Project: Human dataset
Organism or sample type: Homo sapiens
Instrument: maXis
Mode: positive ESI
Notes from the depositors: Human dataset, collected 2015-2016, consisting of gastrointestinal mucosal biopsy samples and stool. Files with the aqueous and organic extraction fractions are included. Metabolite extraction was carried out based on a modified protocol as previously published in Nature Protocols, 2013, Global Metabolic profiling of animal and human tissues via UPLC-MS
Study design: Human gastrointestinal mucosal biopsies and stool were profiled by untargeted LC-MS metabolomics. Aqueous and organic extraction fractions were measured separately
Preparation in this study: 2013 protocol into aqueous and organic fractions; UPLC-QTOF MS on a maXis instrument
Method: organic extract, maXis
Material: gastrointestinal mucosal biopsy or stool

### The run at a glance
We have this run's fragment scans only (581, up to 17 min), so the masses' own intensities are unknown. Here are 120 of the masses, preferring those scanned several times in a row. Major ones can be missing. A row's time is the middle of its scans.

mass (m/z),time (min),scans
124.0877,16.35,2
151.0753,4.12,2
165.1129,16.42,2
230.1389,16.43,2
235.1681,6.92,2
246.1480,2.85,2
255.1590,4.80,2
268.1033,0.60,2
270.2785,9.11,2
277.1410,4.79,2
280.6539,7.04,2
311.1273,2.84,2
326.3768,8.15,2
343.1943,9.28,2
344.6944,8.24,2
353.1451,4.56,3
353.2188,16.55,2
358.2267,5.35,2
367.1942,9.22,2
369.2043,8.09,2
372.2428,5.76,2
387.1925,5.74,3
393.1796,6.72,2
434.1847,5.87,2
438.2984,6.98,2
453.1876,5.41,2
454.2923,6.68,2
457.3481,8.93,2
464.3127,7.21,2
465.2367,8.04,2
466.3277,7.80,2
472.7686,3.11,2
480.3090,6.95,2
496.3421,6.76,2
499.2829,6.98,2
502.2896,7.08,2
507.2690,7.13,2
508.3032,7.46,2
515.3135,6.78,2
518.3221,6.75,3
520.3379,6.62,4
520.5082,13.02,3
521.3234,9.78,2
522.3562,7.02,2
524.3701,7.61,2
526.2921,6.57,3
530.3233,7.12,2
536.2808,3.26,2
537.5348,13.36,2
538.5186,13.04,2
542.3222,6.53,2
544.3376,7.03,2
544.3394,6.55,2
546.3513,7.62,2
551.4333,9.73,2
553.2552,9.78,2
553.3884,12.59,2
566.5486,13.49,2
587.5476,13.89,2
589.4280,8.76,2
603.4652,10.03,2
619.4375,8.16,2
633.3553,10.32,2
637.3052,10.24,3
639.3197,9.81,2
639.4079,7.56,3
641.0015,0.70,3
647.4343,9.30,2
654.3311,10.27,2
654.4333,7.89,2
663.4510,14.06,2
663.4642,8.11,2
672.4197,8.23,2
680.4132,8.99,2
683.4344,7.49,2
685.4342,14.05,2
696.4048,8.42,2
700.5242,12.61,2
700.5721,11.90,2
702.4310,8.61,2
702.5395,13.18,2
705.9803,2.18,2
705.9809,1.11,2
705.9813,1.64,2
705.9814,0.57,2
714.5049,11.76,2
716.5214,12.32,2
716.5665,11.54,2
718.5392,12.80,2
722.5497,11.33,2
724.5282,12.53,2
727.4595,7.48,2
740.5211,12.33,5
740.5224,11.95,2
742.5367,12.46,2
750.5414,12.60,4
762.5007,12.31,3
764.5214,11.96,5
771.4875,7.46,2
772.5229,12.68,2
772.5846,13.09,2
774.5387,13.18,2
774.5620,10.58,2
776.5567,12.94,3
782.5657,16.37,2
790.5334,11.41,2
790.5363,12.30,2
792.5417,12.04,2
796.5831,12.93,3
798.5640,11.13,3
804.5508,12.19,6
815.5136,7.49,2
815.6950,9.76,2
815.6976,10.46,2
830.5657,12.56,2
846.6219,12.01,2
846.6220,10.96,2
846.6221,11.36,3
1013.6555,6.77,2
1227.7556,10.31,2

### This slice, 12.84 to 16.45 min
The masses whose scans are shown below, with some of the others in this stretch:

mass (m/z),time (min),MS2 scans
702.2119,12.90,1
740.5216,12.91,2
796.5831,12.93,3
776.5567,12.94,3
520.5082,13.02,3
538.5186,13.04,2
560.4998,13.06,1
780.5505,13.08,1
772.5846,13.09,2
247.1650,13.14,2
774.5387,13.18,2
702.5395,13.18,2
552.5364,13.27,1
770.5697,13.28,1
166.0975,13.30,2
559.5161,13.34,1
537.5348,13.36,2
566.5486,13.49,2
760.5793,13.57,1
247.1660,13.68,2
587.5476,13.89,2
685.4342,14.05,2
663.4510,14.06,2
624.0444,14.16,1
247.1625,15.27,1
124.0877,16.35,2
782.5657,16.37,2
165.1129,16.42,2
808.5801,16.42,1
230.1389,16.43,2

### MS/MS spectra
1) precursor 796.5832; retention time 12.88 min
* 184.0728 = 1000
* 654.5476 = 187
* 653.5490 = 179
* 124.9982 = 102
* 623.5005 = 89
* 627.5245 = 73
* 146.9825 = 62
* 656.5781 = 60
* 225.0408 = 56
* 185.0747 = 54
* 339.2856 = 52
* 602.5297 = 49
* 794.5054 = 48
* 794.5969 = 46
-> Ion formula C45H83NO8P+; adduct and structure open. Class: Glycerophospholipids.
Peak formulas, by exact mass: 623.5005 C34H72O7P+ (C11H11NO lost) | 339.2856 C21H39O3+ | 146.9825 C4H4O4P+ | 124.9982 C2H6O4P+

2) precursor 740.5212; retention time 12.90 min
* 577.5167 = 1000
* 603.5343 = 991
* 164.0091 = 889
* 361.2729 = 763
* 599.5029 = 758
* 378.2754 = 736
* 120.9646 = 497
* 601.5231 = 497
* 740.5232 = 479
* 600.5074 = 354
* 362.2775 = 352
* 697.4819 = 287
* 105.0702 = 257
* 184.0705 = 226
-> Best ion formula, uncertain: C41H75NO8P+.
Peak formulas, by exact mass: 740.5232 precursor | 697.4819 C39H70O8P+ (C2H5N lost) | 603.5343 C39H71O4+ (C2H4NO4P lost) | 599.5029 C39H67O4+ (C2H8NO4P lost) | 577.5167 C37H69O4+ (C4H6NO4P lost) | 361.2729 C23H37O3+ | 164.0091 C4H7NO4P+ | 105.0702 C8H9+

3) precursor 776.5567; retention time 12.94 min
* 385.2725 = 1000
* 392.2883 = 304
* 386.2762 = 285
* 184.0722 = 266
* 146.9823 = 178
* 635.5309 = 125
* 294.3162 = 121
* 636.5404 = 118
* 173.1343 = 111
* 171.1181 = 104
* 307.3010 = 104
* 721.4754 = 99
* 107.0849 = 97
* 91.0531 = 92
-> Ion formula C45H79NO7P+; adduct and structure open. Class: Glycerophospholipids.
Peak formulas, by exact mass: 392.2883 C20H43NO4P+ | 307.3010 C21H39O+ | 294.3162 C20H40N+ | 107.0849 C8H11+ | 91.0531 C7H7+

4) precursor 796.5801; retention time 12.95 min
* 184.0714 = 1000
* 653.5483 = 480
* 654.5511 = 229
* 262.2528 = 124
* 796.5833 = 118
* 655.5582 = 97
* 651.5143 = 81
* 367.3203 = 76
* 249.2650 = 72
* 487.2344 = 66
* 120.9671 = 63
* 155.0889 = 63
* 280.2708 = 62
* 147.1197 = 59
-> Best ion formula, uncertain: C45H83NO8P+. Class: Glycerophospholipids.
Peak formulas, by exact mass: 796.5833 precursor | 367.3203 C23H43O3+ | 262.2528 C18H32N+ | 120.9671 C2H2O4P+

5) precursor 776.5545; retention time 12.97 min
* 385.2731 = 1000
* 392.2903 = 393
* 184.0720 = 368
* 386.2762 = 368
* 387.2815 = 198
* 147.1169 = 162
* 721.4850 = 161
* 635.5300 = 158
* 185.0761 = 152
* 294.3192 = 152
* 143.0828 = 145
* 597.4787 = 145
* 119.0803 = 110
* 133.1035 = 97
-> Ion formula C45H79NO7P+; adduct and structure open.
Peak formulas, by exact mass: 147.1169 C11H15+

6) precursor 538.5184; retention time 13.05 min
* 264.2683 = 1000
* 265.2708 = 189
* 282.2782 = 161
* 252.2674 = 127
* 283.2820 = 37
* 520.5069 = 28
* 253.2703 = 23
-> Cer 18:1;O2/16:0, C34H67NO3, [M+H]+; ceramide by its class-specific fragments.
Peak formulas, by exact mass: 282.2782 C18H36NO+ | 264.2683 C18H34N+ | 252.2674 C17H34N+

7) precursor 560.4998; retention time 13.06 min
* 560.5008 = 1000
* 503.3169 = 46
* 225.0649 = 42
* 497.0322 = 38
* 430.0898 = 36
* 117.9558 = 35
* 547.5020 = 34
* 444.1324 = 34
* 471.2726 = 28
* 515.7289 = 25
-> Comes out with scan 6, and together they fit one molecule, C34H67NO3, as [M+H]+ there and [M+Na]+ here. The ion is then C34H67NNaO3+.

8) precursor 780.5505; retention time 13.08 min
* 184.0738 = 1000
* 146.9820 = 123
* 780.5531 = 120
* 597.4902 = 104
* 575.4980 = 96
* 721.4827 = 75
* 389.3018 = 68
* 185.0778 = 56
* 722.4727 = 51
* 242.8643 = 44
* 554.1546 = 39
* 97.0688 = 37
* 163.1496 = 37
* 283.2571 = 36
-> Best ion formula, uncertain: C42H80NNaO8P+. Class: Glycerophospholipids.
Peak formulas, by exact mass: 780.5531 precursor | 722.4727 C38H70NNaO8P+ (C4H10 lost) | 597.4902 C39H65O4+ | 146.9820 C2H5NaO4P+

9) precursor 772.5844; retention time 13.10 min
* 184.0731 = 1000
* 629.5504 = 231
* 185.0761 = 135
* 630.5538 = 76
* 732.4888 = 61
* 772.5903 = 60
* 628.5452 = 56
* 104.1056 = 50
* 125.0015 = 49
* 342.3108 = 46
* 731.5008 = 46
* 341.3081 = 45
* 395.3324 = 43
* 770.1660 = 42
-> Ion formula C43H83NO8P+; adduct and structure open.
Peak formulas, by exact mass: 772.5903 precursor | 629.5504 C41H73O4+ | 395.3324 C28H43O+ | 104.1056 C5H14NO+

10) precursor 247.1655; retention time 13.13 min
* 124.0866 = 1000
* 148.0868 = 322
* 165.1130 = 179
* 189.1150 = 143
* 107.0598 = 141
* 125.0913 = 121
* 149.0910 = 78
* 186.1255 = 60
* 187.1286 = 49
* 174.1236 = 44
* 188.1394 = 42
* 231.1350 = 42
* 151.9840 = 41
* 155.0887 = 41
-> Ion formula C12H19N6+; adduct and structure open. A better scan would help confirm this.
Peak formulas, by exact mass: 231.1350 C11H15N6+ (CH4 lost) | 165.1130 C8H13N4+ (C4H6N2 lost) | 148.0868 C8H10N3+ (C4H9N3 lost) | 124.0866 C6H10N3+ (C6H9N3 lost) | 107.0598 C6H7N2+ (C6H12N4 lost)

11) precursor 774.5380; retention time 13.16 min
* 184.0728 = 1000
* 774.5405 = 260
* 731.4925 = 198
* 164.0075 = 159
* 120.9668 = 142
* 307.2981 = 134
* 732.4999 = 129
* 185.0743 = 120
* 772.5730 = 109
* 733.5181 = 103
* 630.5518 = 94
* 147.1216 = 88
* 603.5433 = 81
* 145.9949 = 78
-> Ion formula C43H78NNaO7P+; adduct and structure open. Class: Glycerophospholipids. Another ion of the same compound would help confirm this.
Peak formulas, by exact mass: 774.5405 precursor | 731.4925 C41H73NaO7P+ (C2H5N lost) | 164.0075 C2H8NNaO4P+

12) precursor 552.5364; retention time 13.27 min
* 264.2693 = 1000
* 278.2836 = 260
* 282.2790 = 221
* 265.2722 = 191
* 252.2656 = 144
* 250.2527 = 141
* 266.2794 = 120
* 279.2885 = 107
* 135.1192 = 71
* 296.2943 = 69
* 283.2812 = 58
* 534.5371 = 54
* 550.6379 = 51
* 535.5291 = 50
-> Fragments are those of a ceramide. Mass fits Cer 18:1;O2/17:0, C35H69NO3, as [M+H]+. Double-bond positions are not determined.
Peak formulas, by exact mass: 296.2943 C19H38NO+ | 282.2790 C18H36NO+ | 278.2836 C19H36N+ | 264.2693 C18H34N+ | 250.2527 C17H32N+

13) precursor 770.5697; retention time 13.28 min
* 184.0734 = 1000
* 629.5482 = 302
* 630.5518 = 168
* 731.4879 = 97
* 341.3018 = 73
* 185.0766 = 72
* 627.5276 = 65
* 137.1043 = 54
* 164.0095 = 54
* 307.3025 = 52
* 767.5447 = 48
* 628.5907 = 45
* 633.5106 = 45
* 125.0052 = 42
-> Ion formula C43H81NO8P+; adduct and structure open. Class: Glycerophospholipids.
Peak formulas, by exact mass: 630.5518 C37H77NO4P+ (C6H4O4 lost) | 629.5482 C41H73O4+ (C2H8NO4P lost) | 341.3018 C21H41O3+ | 164.0095 C4H7NO4P+

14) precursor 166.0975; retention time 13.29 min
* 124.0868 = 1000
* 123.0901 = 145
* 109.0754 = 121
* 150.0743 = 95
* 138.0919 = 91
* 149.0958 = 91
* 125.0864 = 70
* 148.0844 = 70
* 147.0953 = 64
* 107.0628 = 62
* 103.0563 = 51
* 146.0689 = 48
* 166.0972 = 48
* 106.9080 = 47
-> Ion C8H12N3O+, likely [M+H]+ of C8H11N3O; structure open. Class: Organonitrogen compounds. A better scan would help confirm this.
Peak formulas, by exact mass: 166.0972 precursor | 124.0868 C6H10N3+ (C2H2O lost) | 123.0901 C7H11N2+ (HNCO lost) | 109.0754 C6H9N2+ (C2H3NO lost)

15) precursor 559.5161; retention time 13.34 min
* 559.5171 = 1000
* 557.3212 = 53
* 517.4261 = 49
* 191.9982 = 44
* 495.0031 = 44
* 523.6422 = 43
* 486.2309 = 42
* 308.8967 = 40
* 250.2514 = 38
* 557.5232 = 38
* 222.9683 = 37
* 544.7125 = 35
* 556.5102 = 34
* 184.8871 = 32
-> Ion formula C34H68N2NaO2+; adduct and structure open. Another ion of the same compound would help confirm this.

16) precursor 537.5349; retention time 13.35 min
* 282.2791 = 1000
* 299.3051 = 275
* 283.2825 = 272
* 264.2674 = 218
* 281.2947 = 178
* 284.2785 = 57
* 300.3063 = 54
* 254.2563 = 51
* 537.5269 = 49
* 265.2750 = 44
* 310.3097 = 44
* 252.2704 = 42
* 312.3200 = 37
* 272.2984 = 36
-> Best ion formula, uncertain: C34H69N2O2+.
Possible structures for C34H68N2O2 [M+H]+ (probability): N-[2-(hexadecanoylamino)ethyl]hexadecanamide, CCCCCCCCCCCCCCCC(=O)NCCNC(=O)CCCCCCCCCCCCCCC (33%) | N-(2-aminoethyl)-N-hexadecanoylhexadecanamide, CCCCCCCCCCCCCCCC(=O)N(CCN)C(=O)CCCCCCCCCCCCCCC (4%) | other (63%)
Peak formulas, by exact mass: 310.3097 C20H40NO+ | 299.3051 C18H39N2O+ | 282.2791 C18H36NO+ | 281.2947 C18H37N2+ | 264.2674 C18H34N+

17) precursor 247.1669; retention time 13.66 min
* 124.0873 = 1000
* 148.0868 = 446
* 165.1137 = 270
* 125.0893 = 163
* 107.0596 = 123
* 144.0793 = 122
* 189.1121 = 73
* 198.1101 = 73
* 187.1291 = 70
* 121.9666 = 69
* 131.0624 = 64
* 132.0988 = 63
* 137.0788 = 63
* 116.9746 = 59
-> Best ion formula, uncertain: C12H19N6+.
Peak formulas, by exact mass: 189.1121 C10H13N4+ (C2H6N2 lost) | 165.1137 C8H13N4+ (C4H6N2 lost) | 148.0868 C8H10N3+ (C4H9N3 lost) | 124.0873 C6H10N3+ (C6H9N3 lost) | 107.0596 C6H7N2+ (C6H12N4 lost)

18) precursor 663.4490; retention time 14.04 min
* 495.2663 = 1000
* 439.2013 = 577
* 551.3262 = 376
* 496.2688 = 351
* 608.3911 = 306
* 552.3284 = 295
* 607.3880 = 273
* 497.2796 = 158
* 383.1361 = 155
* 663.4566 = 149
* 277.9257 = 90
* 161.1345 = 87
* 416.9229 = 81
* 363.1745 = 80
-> Tentative: Tris(2,4-di-tert-butylphenyl)phosphate (C42H63O4P, [M+H]+), O(c1ccc(C(C)(C)C)cc1C(C)(C)C)P(=O)(Oc1ccc(C(C)(C)C)cc1C(C)(C)C)Oc1ccc(C(C)(C)C)cc1C(C)(C)C, or a close isomer. Class: Organic acids and derivatives > Organic phosphoric acids and derivatives.
Peak formulas, by exact mass: 663.4566 precursor | 607.3880 C38H56O4P+ (C4H8 lost) | 551.3262 C34H48O4P+ (C8H16 lost) | 495.2663 C30H40O4P+ (C12H24 lost) | 439.2013 C26H32O4P+

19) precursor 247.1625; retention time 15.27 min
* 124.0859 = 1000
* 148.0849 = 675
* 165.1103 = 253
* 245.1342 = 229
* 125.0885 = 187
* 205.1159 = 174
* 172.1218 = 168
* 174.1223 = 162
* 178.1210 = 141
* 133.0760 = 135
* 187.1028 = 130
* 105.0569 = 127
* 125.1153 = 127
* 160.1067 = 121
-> The ion at 124.0859 would be the monomer if this is a proton-bound dimer. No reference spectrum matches. No formula scored well. Mass differences fit C3H6 to 205.1159.

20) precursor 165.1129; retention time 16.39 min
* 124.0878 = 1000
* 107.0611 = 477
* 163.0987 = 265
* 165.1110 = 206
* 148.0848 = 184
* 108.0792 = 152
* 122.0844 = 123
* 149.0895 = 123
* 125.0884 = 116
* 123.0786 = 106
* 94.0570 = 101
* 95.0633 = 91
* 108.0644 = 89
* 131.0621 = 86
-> Ion formula C8H13N4+; adduct and structure open.
Peak formulas, by exact mass: 124.0878 C6H10N3+ (C2H3N lost) | 108.0792 C7H10N+ (CH3N3 lost) | 107.0611 C6H7N2+ (C2H6N2 lost)

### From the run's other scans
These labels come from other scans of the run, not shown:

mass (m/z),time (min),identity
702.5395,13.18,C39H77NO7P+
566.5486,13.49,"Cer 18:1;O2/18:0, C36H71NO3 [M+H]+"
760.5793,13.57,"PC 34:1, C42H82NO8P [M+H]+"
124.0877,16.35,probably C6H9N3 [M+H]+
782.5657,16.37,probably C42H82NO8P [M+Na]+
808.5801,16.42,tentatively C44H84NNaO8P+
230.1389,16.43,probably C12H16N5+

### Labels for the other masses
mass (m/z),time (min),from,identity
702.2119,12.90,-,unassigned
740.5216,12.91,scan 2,tentatively C41H75NO8P+
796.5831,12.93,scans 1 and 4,C45H83NO8P+
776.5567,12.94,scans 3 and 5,C45H79NO7P+
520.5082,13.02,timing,probably [M+H-H2O]+ of the molecule that gives 538.5186 (Cer 18:1;O2/16:0)
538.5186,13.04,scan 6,"Cer 18:1;O2/16:0, C34H67NO3 [M+H]+"
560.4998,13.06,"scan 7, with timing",probably [M+Na]+ of the molecule that gives 538.5186 (Cer 18:1;O2/16:0)
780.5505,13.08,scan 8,tentatively C42H80NNaO8P+
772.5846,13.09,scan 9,C43H83NO8P+
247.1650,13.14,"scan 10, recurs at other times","probably C12H19N6+ (perhaps background, or a peak's tail)"
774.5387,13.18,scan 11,probably C43H78NNaO7P+
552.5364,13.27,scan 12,"Cer 18:1;O2/17:0, C35H69NO3 [M+H]+"
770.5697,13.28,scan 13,C43H81NO8P+
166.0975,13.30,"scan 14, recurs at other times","probably C8H11N3O [M+H]+ (perhaps background, or a peak's tail)"
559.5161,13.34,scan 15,probably C34H68N2NaO2+
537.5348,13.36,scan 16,tentatively C34H69N2O2+
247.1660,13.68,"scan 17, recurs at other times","tentatively C12H19N6+ (perhaps background, or a peak's tail)"
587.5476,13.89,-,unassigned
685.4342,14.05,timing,"probably [M+Na]+ of the molecule that gives 663.4510 (tentatively Tris(2,4-di-tert-butylphenyl)phosphate or an isomer), usually a lab contaminant"
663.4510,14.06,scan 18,"tentatively Tris(2,4-di-tert-butylphenyl)phosphate or an isomer, C42H63O4P [M+H]+, usually a lab contaminant"
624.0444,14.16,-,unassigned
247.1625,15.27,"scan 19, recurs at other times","unassigned (perhaps background, or a peak's tail)"
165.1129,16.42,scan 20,C8H13N4+

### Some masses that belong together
- At 13.04 min, 3 masses probably come from one molecule, Cer 18:1;O2/16:0 (C34H67NO3): 538.5186 [M+H]+, 560.4998 [M+Na]+ and 520.5082 [M+H-H2O]+.
- At 14.06 min, 2 masses probably come from one molecule, tentatively Tris(2,4-di-tert-butylphenyl)phosphate or an isomer (C42H63O4P), usually a lab contaminant: 663.4510 [M+H]+ and 685.4342 [M+Na]+.